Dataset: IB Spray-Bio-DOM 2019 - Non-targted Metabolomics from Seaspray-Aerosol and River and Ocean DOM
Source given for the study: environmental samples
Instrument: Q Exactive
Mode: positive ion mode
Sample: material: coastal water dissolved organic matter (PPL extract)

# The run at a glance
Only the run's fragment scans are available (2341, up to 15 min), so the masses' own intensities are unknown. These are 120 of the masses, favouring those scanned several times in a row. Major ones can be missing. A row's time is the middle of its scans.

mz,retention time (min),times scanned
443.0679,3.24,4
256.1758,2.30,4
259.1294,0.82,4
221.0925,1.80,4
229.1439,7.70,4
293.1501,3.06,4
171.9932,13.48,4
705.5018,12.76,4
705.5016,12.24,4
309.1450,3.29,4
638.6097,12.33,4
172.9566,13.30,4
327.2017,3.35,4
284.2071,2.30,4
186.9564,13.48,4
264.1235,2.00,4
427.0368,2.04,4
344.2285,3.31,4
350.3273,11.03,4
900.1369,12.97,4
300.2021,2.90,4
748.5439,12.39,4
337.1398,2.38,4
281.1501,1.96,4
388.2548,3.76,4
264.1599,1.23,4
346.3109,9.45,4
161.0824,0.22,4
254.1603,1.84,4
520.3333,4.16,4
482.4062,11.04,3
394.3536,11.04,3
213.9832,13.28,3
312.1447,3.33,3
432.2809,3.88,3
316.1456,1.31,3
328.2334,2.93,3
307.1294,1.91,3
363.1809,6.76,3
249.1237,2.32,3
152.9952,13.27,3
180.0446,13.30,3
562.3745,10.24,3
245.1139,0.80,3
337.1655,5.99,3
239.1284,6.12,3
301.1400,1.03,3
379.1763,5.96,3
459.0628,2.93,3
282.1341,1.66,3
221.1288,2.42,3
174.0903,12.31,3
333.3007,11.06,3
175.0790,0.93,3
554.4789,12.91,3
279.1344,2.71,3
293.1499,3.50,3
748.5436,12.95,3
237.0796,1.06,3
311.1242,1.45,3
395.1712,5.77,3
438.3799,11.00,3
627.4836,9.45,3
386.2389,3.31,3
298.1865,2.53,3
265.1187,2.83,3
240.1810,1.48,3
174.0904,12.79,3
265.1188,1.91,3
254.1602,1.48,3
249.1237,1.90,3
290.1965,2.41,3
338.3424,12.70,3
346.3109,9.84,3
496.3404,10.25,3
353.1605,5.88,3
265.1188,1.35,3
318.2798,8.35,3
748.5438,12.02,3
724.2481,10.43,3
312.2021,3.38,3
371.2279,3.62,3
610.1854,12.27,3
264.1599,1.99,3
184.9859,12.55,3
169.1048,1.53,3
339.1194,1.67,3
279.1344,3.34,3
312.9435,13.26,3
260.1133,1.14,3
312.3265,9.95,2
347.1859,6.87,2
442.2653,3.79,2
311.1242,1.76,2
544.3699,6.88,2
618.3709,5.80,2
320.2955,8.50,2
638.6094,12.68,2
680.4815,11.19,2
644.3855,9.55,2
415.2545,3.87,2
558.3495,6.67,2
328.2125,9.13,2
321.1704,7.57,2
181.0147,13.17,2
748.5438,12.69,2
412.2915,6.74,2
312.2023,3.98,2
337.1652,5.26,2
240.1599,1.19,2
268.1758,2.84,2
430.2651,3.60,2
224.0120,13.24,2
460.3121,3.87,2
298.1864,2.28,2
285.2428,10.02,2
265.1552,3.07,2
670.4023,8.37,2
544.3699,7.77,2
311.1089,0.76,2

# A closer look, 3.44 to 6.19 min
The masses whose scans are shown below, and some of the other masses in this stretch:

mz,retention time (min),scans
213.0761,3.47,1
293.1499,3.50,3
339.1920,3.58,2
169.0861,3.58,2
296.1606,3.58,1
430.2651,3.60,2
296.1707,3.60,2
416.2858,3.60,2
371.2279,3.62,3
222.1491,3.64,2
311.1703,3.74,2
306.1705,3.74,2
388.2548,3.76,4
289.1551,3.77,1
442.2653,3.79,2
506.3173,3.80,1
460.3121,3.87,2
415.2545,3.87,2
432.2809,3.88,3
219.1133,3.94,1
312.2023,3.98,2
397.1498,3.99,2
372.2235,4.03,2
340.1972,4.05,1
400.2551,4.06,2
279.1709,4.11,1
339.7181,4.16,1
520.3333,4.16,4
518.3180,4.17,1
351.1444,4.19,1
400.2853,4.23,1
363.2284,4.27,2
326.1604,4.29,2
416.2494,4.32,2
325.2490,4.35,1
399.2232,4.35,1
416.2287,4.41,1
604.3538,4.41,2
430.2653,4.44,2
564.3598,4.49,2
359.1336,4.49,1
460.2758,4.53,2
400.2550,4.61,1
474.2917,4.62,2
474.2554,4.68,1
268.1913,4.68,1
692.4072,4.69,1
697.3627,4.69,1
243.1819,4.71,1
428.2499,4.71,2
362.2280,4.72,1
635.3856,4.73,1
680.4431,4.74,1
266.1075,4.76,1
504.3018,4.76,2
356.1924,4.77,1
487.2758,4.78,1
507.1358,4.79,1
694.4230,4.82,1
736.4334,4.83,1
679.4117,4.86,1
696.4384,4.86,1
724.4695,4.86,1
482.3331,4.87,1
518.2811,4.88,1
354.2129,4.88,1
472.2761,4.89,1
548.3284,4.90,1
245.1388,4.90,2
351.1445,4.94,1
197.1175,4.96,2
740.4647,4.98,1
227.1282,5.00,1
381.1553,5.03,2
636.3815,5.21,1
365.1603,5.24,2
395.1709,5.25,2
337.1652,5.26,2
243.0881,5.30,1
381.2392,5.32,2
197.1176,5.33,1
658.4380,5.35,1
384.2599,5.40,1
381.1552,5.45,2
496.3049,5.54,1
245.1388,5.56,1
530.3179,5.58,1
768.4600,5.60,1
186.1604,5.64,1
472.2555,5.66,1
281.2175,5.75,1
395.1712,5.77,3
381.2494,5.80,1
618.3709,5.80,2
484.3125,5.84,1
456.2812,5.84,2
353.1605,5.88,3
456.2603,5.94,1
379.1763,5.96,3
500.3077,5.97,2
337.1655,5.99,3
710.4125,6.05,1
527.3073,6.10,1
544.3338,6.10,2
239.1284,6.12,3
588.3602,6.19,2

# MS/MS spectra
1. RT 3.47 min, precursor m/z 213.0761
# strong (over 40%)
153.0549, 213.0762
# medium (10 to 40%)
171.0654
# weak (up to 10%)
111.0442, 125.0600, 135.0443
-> Likely formula C10H12O5 ([M+H]+, ion C10H13O5+).
Chance of each structure for C10H12O5 [M+H]+:
- 36% Asperlin, CC(=O)OC1C=CC(=O)OC1C1OC1C
- 4% (5-oxo-4,10-dioxatricyclo[5.2.1.02,6]decan-8-yl) acetate, CC(=O)OC1CC2OC1C1C(=O)OCC21
- 3% CC(=O)OC1CC2OC(=O)CC2C1C=O
- 57% none of these

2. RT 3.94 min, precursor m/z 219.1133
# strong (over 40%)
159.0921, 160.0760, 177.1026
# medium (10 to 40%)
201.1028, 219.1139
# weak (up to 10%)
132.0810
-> Likely formula C12H14N2O2 ([M+H]+, ion C12H15N2O2+). Class: Indoles and derivatives.
Chance of each structure for C12H14N2O2 [M+H]+:
- 11% N-Acetylserotonin, CC(=O)NCCc1c[nH]c2ccc(O)cc12
- 3% 3a-acetoxyl-1,2,3,3a,8,8a-hexahydropyrrolo-[2,3-b]indol, CC(=O)OC12CCNC1Nc1ccccc12
- 86% none of these

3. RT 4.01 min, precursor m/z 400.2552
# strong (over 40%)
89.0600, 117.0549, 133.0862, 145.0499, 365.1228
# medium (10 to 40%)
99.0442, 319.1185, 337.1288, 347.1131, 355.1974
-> Tentatively CCOC(=O)CCOCCOCCOCCOCCOCCOCCO or a related isomer (C17H34O9, [M+NH4]+).
Chance of each structure for C17H34O9 [M+NH4]+:
- 39% CCOC(=O)CCOCCOCCOCCOCCOCCOCCO
- 61% none of these

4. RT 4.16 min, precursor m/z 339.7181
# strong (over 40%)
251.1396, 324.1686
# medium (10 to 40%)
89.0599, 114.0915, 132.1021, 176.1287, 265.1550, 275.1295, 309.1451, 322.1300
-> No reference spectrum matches. No formula scored well. Fragments with one fitting formula: 132.1021 C6H14NO2+, 114.0915 C6H12NO+, 89.0599 C4H9O2+. Commonly read as 89.0599 (polyethylene glycol unit), though other structures fit.

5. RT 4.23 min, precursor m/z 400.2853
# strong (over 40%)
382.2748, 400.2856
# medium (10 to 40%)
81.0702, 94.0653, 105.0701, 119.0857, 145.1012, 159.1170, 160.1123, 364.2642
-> Likely formula C25H37NO3 ([M+H]+, ion C25H38NO3+).

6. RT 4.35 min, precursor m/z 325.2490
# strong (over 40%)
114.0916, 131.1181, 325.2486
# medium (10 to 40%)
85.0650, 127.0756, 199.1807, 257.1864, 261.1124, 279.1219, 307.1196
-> The ion is C18H33N2O3+.

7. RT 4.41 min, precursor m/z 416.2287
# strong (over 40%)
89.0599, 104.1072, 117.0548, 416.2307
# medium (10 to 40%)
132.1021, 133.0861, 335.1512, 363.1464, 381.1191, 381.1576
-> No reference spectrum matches. Ranked ion formulas (unconfirmed): C20H34NO8+, score 0.43. Fragments with one fitting formula: 133.0861 C6H13O3+, 132.1021 C6H14NO2+, 117.0548 C5H9O3+, 104.1072 C5H14NO+, 89.0599 C4H9O2+. Commonly read as 133.0861 (polyethylene glycol unit), 104.1072 (choline), 89.0599 (polyethylene glycol unit), though other structures fit.

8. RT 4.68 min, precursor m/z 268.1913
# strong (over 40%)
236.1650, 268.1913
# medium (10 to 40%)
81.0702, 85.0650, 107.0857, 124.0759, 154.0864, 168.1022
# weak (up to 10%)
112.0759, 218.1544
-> The ion is C15H26NO3+.

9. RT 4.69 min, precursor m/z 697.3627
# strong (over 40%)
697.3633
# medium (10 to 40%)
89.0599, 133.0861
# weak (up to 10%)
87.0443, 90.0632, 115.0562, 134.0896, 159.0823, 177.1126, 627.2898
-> Likely formula C30H58O16 ([M+Na]+, ion C30H58NaO16+). This ion alone may not settle the call.

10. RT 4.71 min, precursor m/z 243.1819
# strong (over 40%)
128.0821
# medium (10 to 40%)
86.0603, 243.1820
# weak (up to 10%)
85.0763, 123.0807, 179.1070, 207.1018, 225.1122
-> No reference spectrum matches. Ranked ion formulas (unconfirmed): C11H23N4O2+, score 0.89. If right, neutral C11H22N4O2, [M+H]+. Fragments with one fitting formula: 128.0821 C5H10N3O+, 86.0603 C4H8NO+.

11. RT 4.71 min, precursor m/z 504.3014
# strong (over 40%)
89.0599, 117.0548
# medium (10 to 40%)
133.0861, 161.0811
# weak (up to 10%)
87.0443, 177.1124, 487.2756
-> [M+NH4]+ of C21H42O12, probably COC(=O)COCCOCCOCCOCCOCCOCCOCCOCCOCCO. Class: Carboxylic acids and derivatives.
Chance of each structure for C21H42O12 [M+NH4]+:
- 79% COC(=O)COCCOCCOCCOCCOCCOCCOCCOCCOCCO
- 21% none of these

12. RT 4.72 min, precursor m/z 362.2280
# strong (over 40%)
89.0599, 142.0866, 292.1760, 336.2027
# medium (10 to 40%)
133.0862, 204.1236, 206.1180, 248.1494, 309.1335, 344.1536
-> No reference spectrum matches. No formula scored well. Fragments with one fitting formula: 142.0866 C7H12NO2+, 133.0862 C6H13O3+, 89.0599 C4H9O2+. Commonly read as 133.0862 (polyethylene glycol unit), 89.0599 (polyethylene glycol unit), though other structures fit.

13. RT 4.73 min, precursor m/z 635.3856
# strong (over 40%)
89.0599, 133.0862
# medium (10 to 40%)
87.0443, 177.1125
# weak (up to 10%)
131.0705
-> [M+H]+ of C28H58O15, probably HO-PEG14-OH, OCCOCCOCCOCCOCCOCCOCCOCCOCCOCCOCCOCCOCCOCCO. Class: Organooxygen compounds.
Chance of each structure for C28H58O15 [M+H]+:
- 83% HO-PEG14-OH, OCCOCCOCCOCCOCCOCCOCCOCCOCCOCCOCCOCCOCCOCCO
- 17% none of these

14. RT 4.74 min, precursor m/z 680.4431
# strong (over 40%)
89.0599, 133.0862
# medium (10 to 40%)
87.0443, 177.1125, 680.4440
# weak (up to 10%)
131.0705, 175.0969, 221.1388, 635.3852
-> Likely formula C30H62O15 ([M+NH4]+, ion C30H66NO15+). Class: Organooxygen compounds.
Chance of each structure for C30H62O15 [M+NH4]+:
- 43% CCOCCOCCOCCOCCOCCOCCOCCOCCOCCOCCOCCOCCOCCOCCO
- 17% OCCOCCOCCOCCOCCOCCOCCCCOCCOCCOCCOCCOCCOCCOCCO
- 40% none of these

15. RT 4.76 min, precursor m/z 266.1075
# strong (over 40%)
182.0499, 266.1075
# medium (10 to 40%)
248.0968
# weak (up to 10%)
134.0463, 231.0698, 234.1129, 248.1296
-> [M+H]+ of C11H15N5OS, probably CSc1nc(NCC=C(C)CO)c2[nH]cnc2n1. Class: Imidazopyrimidines.
Chance of each structure for C11H15N5OS [M+H]+:
- 79% CSc1nc(NCC=C(C)CO)c2[nH]cnc2n1
- 21% none of these

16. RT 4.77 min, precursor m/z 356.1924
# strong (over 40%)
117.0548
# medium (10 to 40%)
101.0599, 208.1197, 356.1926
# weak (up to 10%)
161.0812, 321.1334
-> Tentatively COC(=O)COCCOCCOCCOCCOCC(=O)OC or a related isomer (C14H26O9, [M+NH4]+). This scan alone may not settle the call.
Chance of each structure for C14H26O9 [M+NH4]+:
- 7% COC(=O)COCCOCCOCCOCCOCC(=O)OC
- 4% O=C(O)CCOCCOCCOCCOCCOCCC(=O)O
- 89% none of these

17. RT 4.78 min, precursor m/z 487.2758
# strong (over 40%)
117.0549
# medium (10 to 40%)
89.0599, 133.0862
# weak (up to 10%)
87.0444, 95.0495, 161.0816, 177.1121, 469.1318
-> Comes out with scan 11, and the two masses fit one molecule, C21H42O12, as [M+NH4]+ there and [M+H]+ here. [M+H]+ of C21H42O12; best candidate, uncertain: COC(=O)COCCOCCOCCOCCOCCOCCOCCOCCOCCO. Class: Carboxylic acids and derivatives.
Chance of each structure for C21H42O12 [M+H]+:
- 61% COC(=O)COCCOCCOCCOCCOCCOCCOCCOCCOCCO
- 7% O=C(O)CCOCCOCCOCCOCCOCCOCCOCCOCCOCCO
- 32% none of these

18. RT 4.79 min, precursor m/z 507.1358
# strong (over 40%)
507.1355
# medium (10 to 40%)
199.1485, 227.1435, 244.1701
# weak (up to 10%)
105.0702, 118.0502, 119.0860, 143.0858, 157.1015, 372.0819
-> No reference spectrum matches. No formula scored well. Fragments with one fitting formula: 157.1015 C12H13+, 143.0858 C11H11+, 119.0860 C9H11+, 118.0502 C4H8NO3+, 105.0702 C8H9+.

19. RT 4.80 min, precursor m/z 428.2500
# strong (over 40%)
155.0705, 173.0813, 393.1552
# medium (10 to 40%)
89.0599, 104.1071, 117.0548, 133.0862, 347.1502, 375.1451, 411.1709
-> The ion is C18H38NO10+. This scan alone may not settle the call.

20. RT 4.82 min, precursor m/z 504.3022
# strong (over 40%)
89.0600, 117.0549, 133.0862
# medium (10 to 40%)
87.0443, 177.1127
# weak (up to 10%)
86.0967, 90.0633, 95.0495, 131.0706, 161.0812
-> [M+NH4]+ of C21H42O12, probably COC(=O)COCCOCCOCCOCCOCCOCCOCCOCCOCCO. Class: Carboxylic acids and derivatives.
Chance of each structure for C21H42O12 [M+NH4]+:
- 76% COC(=O)COCCOCCOCCOCCOCCOCCOCCOCCOCCO
- 24% none of these

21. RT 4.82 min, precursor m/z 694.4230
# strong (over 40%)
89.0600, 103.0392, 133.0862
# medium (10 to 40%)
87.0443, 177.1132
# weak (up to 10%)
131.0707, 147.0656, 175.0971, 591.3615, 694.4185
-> Likely formula C30H60O16 ([M+NH4]+, ion C30H64NO16+).

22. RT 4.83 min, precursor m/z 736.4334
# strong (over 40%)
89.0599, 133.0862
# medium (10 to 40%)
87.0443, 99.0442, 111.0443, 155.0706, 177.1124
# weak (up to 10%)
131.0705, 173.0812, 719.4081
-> Likely formula C32H62O17 ([M+NH4]+, ion C32H66NO17+).
Chance of each structure for C32H62O17 [M+NH4]+:
- 12% OCCOCCOCCOCCOCCOCCOCCOC1COC2C(OCCOCCOCCOCCOCCOCCO)COC12 (in silico)
- 88% none of these

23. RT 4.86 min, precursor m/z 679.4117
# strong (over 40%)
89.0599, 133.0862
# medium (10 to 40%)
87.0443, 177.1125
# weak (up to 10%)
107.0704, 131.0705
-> [M+H]+ of C30H62O16, probably HO-PEG15-OH, OCCOCCOCCOCCOCCOCCOCCOCCOCCOCCOCCOCCOCCOCCOCCO. Class: Organooxygen compounds.
Chance of each structure for C30H62O16 [M+H]+:
- 86% HO-PEG15-OH, OCCOCCOCCOCCOCCOCCOCCOCCOCCOCCOCCOCCOCCOCCOCCO
- 14% none of these

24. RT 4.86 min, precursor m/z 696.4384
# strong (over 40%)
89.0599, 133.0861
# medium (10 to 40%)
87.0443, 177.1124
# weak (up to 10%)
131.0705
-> Appears at about the same time as scan 23, and the two masses fit one molecule, C30H62O16, as [M+H]+ there and [M+NH4]+ here. [M+NH4]+ of C30H62O16, probably HO-PEG15-OH, OCCOCCOCCOCCOCCOCCOCCOCCOCCOCCOCCOCCOCCOCCOCCO. Class: Organooxygen compounds.
Chance of each structure for C30H62O16 [M+NH4]+:
- 89% HO-PEG15-OH, OCCOCCOCCOCCOCCOCCOCCOCCOCCOCCOCCOCCOCCOCCOCCO
- 11% none of these

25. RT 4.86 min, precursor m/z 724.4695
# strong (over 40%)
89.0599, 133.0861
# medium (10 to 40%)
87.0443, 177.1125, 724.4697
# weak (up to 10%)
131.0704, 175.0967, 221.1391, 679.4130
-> Best ion formula, uncertain: C32H70NO16+.
Chance of each structure for C32H66O16 [M+NH4]+:
- 11% OCCOCCOCCOCCOCCOCCOCCOCCCCOCCOCCOCCOCCOCCOCCOCCO (in silico)
- 4% CCOCCOCCOCCOCCOCCOCCOCCOCCOCCOCCOCCOCCOCCOCCOCCO
- 85% none of these

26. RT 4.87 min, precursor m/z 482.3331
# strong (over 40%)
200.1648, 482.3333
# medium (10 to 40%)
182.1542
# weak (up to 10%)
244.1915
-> The ion is C23H48NO9+.

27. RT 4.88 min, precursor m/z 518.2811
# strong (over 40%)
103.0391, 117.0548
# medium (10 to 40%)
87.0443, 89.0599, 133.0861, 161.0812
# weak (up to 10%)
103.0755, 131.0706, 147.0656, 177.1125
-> [M+NH4]+ of C21H40O13; best candidate, uncertain: COC(=O)COCCOCCOCCOCCOCCOCCOCCOCCOCC(=O)O. Class: Carboxylic acids and derivatives.
Chance of each structure for C21H40O13 [M+NH4]+:
- 67% COC(=O)COCCOCCOCCOCCOCCOCCOCCOCCOCC(=O)O
- 33% none of these

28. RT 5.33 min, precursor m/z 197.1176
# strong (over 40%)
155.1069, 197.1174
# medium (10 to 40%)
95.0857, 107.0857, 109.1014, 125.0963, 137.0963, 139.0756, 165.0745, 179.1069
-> [M+H]+ of C11H16O3; best candidate, uncertain: Loliolide, CC1(C)CC(O)CC2(C)OC(=O)C=C12.
Chance of each structure for C11H16O3 [M+H]+:
- 54% Loliolide, CC1(C)CC(O)CC2(C)OC(=O)C=C12
- 3% 2-acetyl-4,4,6-trimethylcyclohexane-1,3-dione, CC(=O)C1C(=O)C(C)CC(C)(C)C1=O
- 43% none of these

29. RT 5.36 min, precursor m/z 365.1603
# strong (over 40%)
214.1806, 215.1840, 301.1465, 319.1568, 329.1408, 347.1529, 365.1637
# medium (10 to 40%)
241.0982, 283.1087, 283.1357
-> Likely formula C19H24O7 ([M+H]+, ion C19H25O7+).

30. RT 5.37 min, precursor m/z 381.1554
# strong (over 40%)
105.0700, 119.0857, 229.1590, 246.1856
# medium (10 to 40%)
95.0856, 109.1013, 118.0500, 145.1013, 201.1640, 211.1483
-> Likely formula C19H24O8 ([M+H]+, ion C19H25O8+).

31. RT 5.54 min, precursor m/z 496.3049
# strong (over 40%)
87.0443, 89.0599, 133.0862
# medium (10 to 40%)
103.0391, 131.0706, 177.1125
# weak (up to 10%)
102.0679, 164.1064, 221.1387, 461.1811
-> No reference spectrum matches. Ranked ion formulas (unconfirmed): C23H47NO8P+, score 0.42. Fragments with one fitting formula: 133.0862 C6H13O3+, 131.0706 C6H11O3+, 103.0391 C4H7O3+, 89.0599 C4H9O2+, 87.0443 C4H7O2+. Commonly read as 133.0862 (polyethylene glycol unit), 89.0599 (polyethylene glycol unit), though other structures fit.

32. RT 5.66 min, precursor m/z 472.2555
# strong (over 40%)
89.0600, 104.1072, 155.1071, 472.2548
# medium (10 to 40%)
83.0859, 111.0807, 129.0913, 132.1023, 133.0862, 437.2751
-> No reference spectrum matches. Ranked ion formulas (unconfirmed): C23H38NO9+, score 0.63. Fragments with one fitting formula: 155.1071 C9H15O2+, 133.0862 C6H13O3+, 104.1072 C5H14NO+, 89.0600 C4H9O2+, 83.0859 C6H11+. Commonly read as 133.0862 (polyethylene glycol unit), 104.1072 (choline), 89.0600 (polyethylene glycol unit), though other structures fit.

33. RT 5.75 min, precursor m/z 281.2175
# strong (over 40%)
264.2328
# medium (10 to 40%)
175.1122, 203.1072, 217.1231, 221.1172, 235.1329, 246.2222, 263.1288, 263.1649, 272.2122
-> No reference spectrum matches. No formula scored well.

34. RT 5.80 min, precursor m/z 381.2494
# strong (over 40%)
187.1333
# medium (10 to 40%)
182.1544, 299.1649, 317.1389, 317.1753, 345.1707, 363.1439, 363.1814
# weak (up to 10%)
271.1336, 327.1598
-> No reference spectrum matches. No formula scored well.

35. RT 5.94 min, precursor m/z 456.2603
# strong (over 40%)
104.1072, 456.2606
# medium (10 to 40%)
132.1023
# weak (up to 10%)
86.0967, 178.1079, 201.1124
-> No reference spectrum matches. Ranked ion formulas (unconfirmed): C23H38NO8+, score 0.82. Fragments with one fitting formula: 132.1023 C6H14NO2+, 104.1072 C5H14NO+, 86.0967 C5H12N+. Commonly read as 104.1072 (choline), though other structures fit.

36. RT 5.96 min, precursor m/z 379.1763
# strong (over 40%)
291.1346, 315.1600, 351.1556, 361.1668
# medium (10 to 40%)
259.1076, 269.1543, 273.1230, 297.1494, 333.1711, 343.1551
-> Likely formula C20H26O7 ([M+H]+, ion C20H27O7+).

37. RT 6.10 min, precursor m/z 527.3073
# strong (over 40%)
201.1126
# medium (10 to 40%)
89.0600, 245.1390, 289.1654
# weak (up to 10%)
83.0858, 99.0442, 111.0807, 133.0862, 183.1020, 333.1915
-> [M+H]+ of C24H46O12, probably O=C(CCCCCCC(=O)OCCOCCOCCOCCO)OCCOCCOCCOCCO.
Chance of each structure for C24H46O12 [M+H]+:
- 74% O=C(CCCCCCC(=O)OCCOCCOCCOCCO)OCCOCCOCCOCCO
- 26% none of these

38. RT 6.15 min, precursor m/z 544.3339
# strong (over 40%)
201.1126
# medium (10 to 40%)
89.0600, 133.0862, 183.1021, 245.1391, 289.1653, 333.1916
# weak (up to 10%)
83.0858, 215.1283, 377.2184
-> Appears at about the same time as scan 37, and together they fit one molecule, C24H46O12, as [M+H]+ there and [M+NH4]+ here. [M+NH4]+ of C24H46O12; best candidate, uncertain: O=C(CCCCCCC(=O)OCCOCCOCCOCCO)OCCOCCOCCOCCO. Class: Fatty Acyls.
Chance of each structure for C24H46O12 [M+NH4]+:
- 61% O=C(CCCCCCC(=O)OCCOCCOCCOCCO)OCCOCCOCCOCCO
- 39% none of these

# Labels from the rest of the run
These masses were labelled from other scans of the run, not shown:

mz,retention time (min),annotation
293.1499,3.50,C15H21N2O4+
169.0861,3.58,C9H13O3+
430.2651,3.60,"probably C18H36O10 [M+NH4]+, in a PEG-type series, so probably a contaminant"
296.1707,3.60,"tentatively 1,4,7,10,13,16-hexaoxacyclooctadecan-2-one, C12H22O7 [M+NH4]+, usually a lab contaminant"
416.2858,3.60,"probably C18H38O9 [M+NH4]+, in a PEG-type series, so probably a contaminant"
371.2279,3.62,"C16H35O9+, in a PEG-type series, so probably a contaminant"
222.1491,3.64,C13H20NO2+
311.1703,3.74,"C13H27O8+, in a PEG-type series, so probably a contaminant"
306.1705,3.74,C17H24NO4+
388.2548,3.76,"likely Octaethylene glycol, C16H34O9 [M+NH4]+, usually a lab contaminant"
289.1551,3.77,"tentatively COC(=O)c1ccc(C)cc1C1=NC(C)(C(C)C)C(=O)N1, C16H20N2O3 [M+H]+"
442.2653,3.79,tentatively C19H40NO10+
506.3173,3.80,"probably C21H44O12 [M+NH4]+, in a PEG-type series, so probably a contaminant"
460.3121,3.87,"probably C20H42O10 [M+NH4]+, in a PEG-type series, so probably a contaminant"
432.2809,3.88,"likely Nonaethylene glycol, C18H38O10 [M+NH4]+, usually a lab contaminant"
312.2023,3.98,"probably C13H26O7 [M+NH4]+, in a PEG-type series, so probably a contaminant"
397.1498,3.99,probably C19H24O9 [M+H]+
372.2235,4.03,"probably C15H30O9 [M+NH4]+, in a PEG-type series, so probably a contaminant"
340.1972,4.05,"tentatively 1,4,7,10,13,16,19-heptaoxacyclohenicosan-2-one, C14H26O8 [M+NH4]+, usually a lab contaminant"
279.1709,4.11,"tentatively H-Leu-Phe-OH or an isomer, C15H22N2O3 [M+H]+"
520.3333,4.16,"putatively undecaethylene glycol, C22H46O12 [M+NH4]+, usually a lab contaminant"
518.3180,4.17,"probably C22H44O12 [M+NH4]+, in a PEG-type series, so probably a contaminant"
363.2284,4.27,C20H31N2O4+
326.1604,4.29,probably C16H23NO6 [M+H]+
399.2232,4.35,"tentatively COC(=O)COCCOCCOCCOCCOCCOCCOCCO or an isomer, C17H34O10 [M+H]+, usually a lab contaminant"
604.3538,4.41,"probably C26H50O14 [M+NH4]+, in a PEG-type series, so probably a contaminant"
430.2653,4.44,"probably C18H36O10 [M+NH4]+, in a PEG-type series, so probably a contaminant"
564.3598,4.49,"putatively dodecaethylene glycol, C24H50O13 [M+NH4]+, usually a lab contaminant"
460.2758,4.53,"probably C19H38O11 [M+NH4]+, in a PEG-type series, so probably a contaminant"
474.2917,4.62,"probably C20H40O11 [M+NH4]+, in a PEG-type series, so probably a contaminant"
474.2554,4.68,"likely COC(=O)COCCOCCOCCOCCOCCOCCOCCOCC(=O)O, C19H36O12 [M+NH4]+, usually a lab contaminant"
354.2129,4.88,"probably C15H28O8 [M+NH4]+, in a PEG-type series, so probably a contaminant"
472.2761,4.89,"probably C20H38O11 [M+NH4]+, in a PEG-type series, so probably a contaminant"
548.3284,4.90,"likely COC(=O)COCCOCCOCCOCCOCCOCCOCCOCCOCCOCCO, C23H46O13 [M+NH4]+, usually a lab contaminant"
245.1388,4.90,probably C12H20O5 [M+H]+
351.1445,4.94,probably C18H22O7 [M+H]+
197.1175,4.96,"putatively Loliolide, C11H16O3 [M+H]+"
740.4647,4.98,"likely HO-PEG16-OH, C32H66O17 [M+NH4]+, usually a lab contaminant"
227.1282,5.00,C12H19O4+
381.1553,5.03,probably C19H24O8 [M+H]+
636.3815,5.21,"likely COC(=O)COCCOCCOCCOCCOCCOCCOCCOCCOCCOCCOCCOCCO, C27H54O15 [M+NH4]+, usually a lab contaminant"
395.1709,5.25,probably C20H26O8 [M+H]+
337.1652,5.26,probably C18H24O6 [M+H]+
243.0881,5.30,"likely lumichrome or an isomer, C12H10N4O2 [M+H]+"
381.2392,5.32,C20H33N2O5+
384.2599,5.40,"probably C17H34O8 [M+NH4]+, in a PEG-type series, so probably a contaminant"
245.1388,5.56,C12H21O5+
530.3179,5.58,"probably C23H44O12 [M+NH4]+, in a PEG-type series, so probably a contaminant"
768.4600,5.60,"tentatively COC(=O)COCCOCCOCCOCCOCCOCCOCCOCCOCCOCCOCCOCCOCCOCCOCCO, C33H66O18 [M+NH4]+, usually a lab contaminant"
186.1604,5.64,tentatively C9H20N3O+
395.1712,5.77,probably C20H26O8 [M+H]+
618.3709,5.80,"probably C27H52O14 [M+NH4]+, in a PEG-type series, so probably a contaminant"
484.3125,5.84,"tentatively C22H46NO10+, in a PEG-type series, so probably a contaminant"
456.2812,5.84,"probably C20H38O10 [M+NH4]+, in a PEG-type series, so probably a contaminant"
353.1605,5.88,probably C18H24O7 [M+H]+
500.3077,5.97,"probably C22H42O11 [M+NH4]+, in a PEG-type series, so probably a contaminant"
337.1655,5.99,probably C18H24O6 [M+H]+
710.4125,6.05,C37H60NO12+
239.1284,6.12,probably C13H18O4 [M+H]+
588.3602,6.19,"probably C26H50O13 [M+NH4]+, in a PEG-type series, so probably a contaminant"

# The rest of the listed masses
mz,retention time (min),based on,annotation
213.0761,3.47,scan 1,probably C10H12O5 [M+H]+
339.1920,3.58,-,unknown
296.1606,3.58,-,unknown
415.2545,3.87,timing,"probably [M+H]+ of the molecule that gives 432.2809 (likely Nonaethylene glycol), usually a lab contaminant"
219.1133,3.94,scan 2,probably C12H14N2O2 [M+H]+
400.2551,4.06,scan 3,"tentatively CCOC(=O)CCOCCOCCOCCOCCOCCOCCO or an isomer, C17H34O9 [M+NH4]+, usually a lab contaminant"
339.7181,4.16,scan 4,unknown
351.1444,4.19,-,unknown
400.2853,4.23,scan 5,probably C25H37NO3 [M+H]+
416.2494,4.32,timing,"probably [M+NH4]+ of the molecule that gives 399.2232 (tentatively COC(=O)COCCOCCOCCOCCOCCOCCOCCO or an isomer), usually a lab contaminant"
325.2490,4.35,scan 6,C18H33N2O3+
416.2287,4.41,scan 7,unknown
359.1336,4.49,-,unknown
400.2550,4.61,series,"likely a PEG-type polymer or detergent, in a series 44.026 Da apart in neutral mass"
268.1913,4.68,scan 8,C15H26NO3+
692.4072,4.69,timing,probably [M+NH4]+ of the molecule that gives 697.3627 (C30H58O16)
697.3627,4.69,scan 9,probably C30H58O16 [M+Na]+
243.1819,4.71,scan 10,unknown
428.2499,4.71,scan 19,"probably C18H38NO10+, in a PEG-type series, so probably a contaminant"
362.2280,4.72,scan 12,unknown
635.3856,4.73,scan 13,"likely HO-PEG14-OH, C28H58O15 [M+H]+, usually a lab contaminant"
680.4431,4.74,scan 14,"probably C30H62O15 [M+NH4]+, in a PEG-type series, so probably a contaminant"
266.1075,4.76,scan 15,"likely CSc1nc(NCC=C(C)CO)c2[nH]cnc2n1, C11H15N5OS [M+H]+"
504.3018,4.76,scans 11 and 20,"likely COC(=O)COCCOCCOCCOCCOCCOCCOCCOCCOCCO, C21H42O12 [M+NH4]+, usually a lab contaminant"
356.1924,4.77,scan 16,"tentatively COC(=O)COCCOCCOCCOCCOCC(=O)OC or an isomer, C14H26O9 [M+NH4]+, usually a lab contaminant"
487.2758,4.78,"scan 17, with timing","probably [M+H]+ of the molecule that gives 504.3018 (likely COC(=O)COCCOCCOCCOCCOCCOCCOCCOCCOCCO), usually a lab contaminant"
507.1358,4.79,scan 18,unknown
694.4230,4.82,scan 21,"probably C30H60O16 [M+NH4]+, in a PEG-type series, so probably a contaminant"
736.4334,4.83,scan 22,"probably C32H62O17 [M+NH4]+, in a PEG-type series, so probably a contaminant"
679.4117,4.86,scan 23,"likely HO-PEG15-OH, C30H62O16 [M+H]+, usually a lab contaminant"
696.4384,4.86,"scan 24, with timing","probably [M+NH4]+ of the molecule that gives 679.4117 (likely HO-PEG15-OH), usually a lab contaminant"
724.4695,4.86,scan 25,"tentatively C32H70NO16+, in a PEG-type series, so probably a contaminant"
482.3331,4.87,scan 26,C23H48NO9+
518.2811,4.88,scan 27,"tentatively COC(=O)COCCOCCOCCOCCOCCOCCOCCOCCOCC(=O)O, C21H40O13 [M+NH4]+, usually a lab contaminant"
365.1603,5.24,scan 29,probably C19H24O7 [M+H]+
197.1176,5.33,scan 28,"tentatively Loliolide, C11H16O3 [M+H]+"
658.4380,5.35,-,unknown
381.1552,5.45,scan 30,probably C19H24O8 [M+H]+
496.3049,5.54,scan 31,unknown
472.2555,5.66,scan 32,unknown
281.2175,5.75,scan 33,unknown
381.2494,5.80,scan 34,unknown
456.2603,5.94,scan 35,unknown
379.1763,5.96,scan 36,probably C20H26O7 [M+H]+
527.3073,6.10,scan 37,"likely O=C(CCCCCCC(=O)OCCOCCOCCOCCO)OCCOCCOCCOCCO, C24H46O12 [M+H]+, usually a lab contaminant"
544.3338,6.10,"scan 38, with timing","probably [M+NH4]+ of the molecule that gives 527.3073 (likely O=C(CCCCCCC(=O)OCCOCCOCCOCCO)OCCOCCOCCOCCO), usually a lab contaminant"

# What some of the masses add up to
- At 3.88 min, 2 masses probably come from one molecule, likely Nonaethylene glycol (C18H38O10), usually a lab contaminant: 432.2809 [M+NH4]+ and 415.2545 [M+H]+.
- At 4.35 min, 2 masses probably come from one molecule, tentatively COC(=O)COCCOCCOCCOCCOCCOCCOCCO or an isomer (C17H34O10), usually a lab contaminant: 399.2232 [M+H]+ and 416.2494 [M+NH4]+.
- At 4.69 min, 2 masses probably come from one molecule, C30H58O16: 697.3627 [M+Na]+ and 692.4072 [M+NH4]+.
- At 4.76 min, 2 masses probably come from one molecule, likely COC(=O)COCCOCCOCCOCCOCCOCCOCCOCCOCCO (C21H42O12), usually a lab contaminant: 504.3018 [M+NH4]+ and 487.2758 [M+H]+.
- At 4.86 min, 2 masses probably come from one molecule, likely HO-PEG15-OH (C30H62O16), usually a lab contaminant: 679.4117 [M+H]+ and 696.4384 [M+NH4]+.
- At 6.10 min, 2 masses probably come from one molecule, likely O=C(CCCCCCC(=O)OCCOCCOCCOCCO)OCCOCCOCCOCCO (C24H46O12), usually a lab contaminant: 527.3073 [M+H]+ and 544.3338 [M+NH4]+.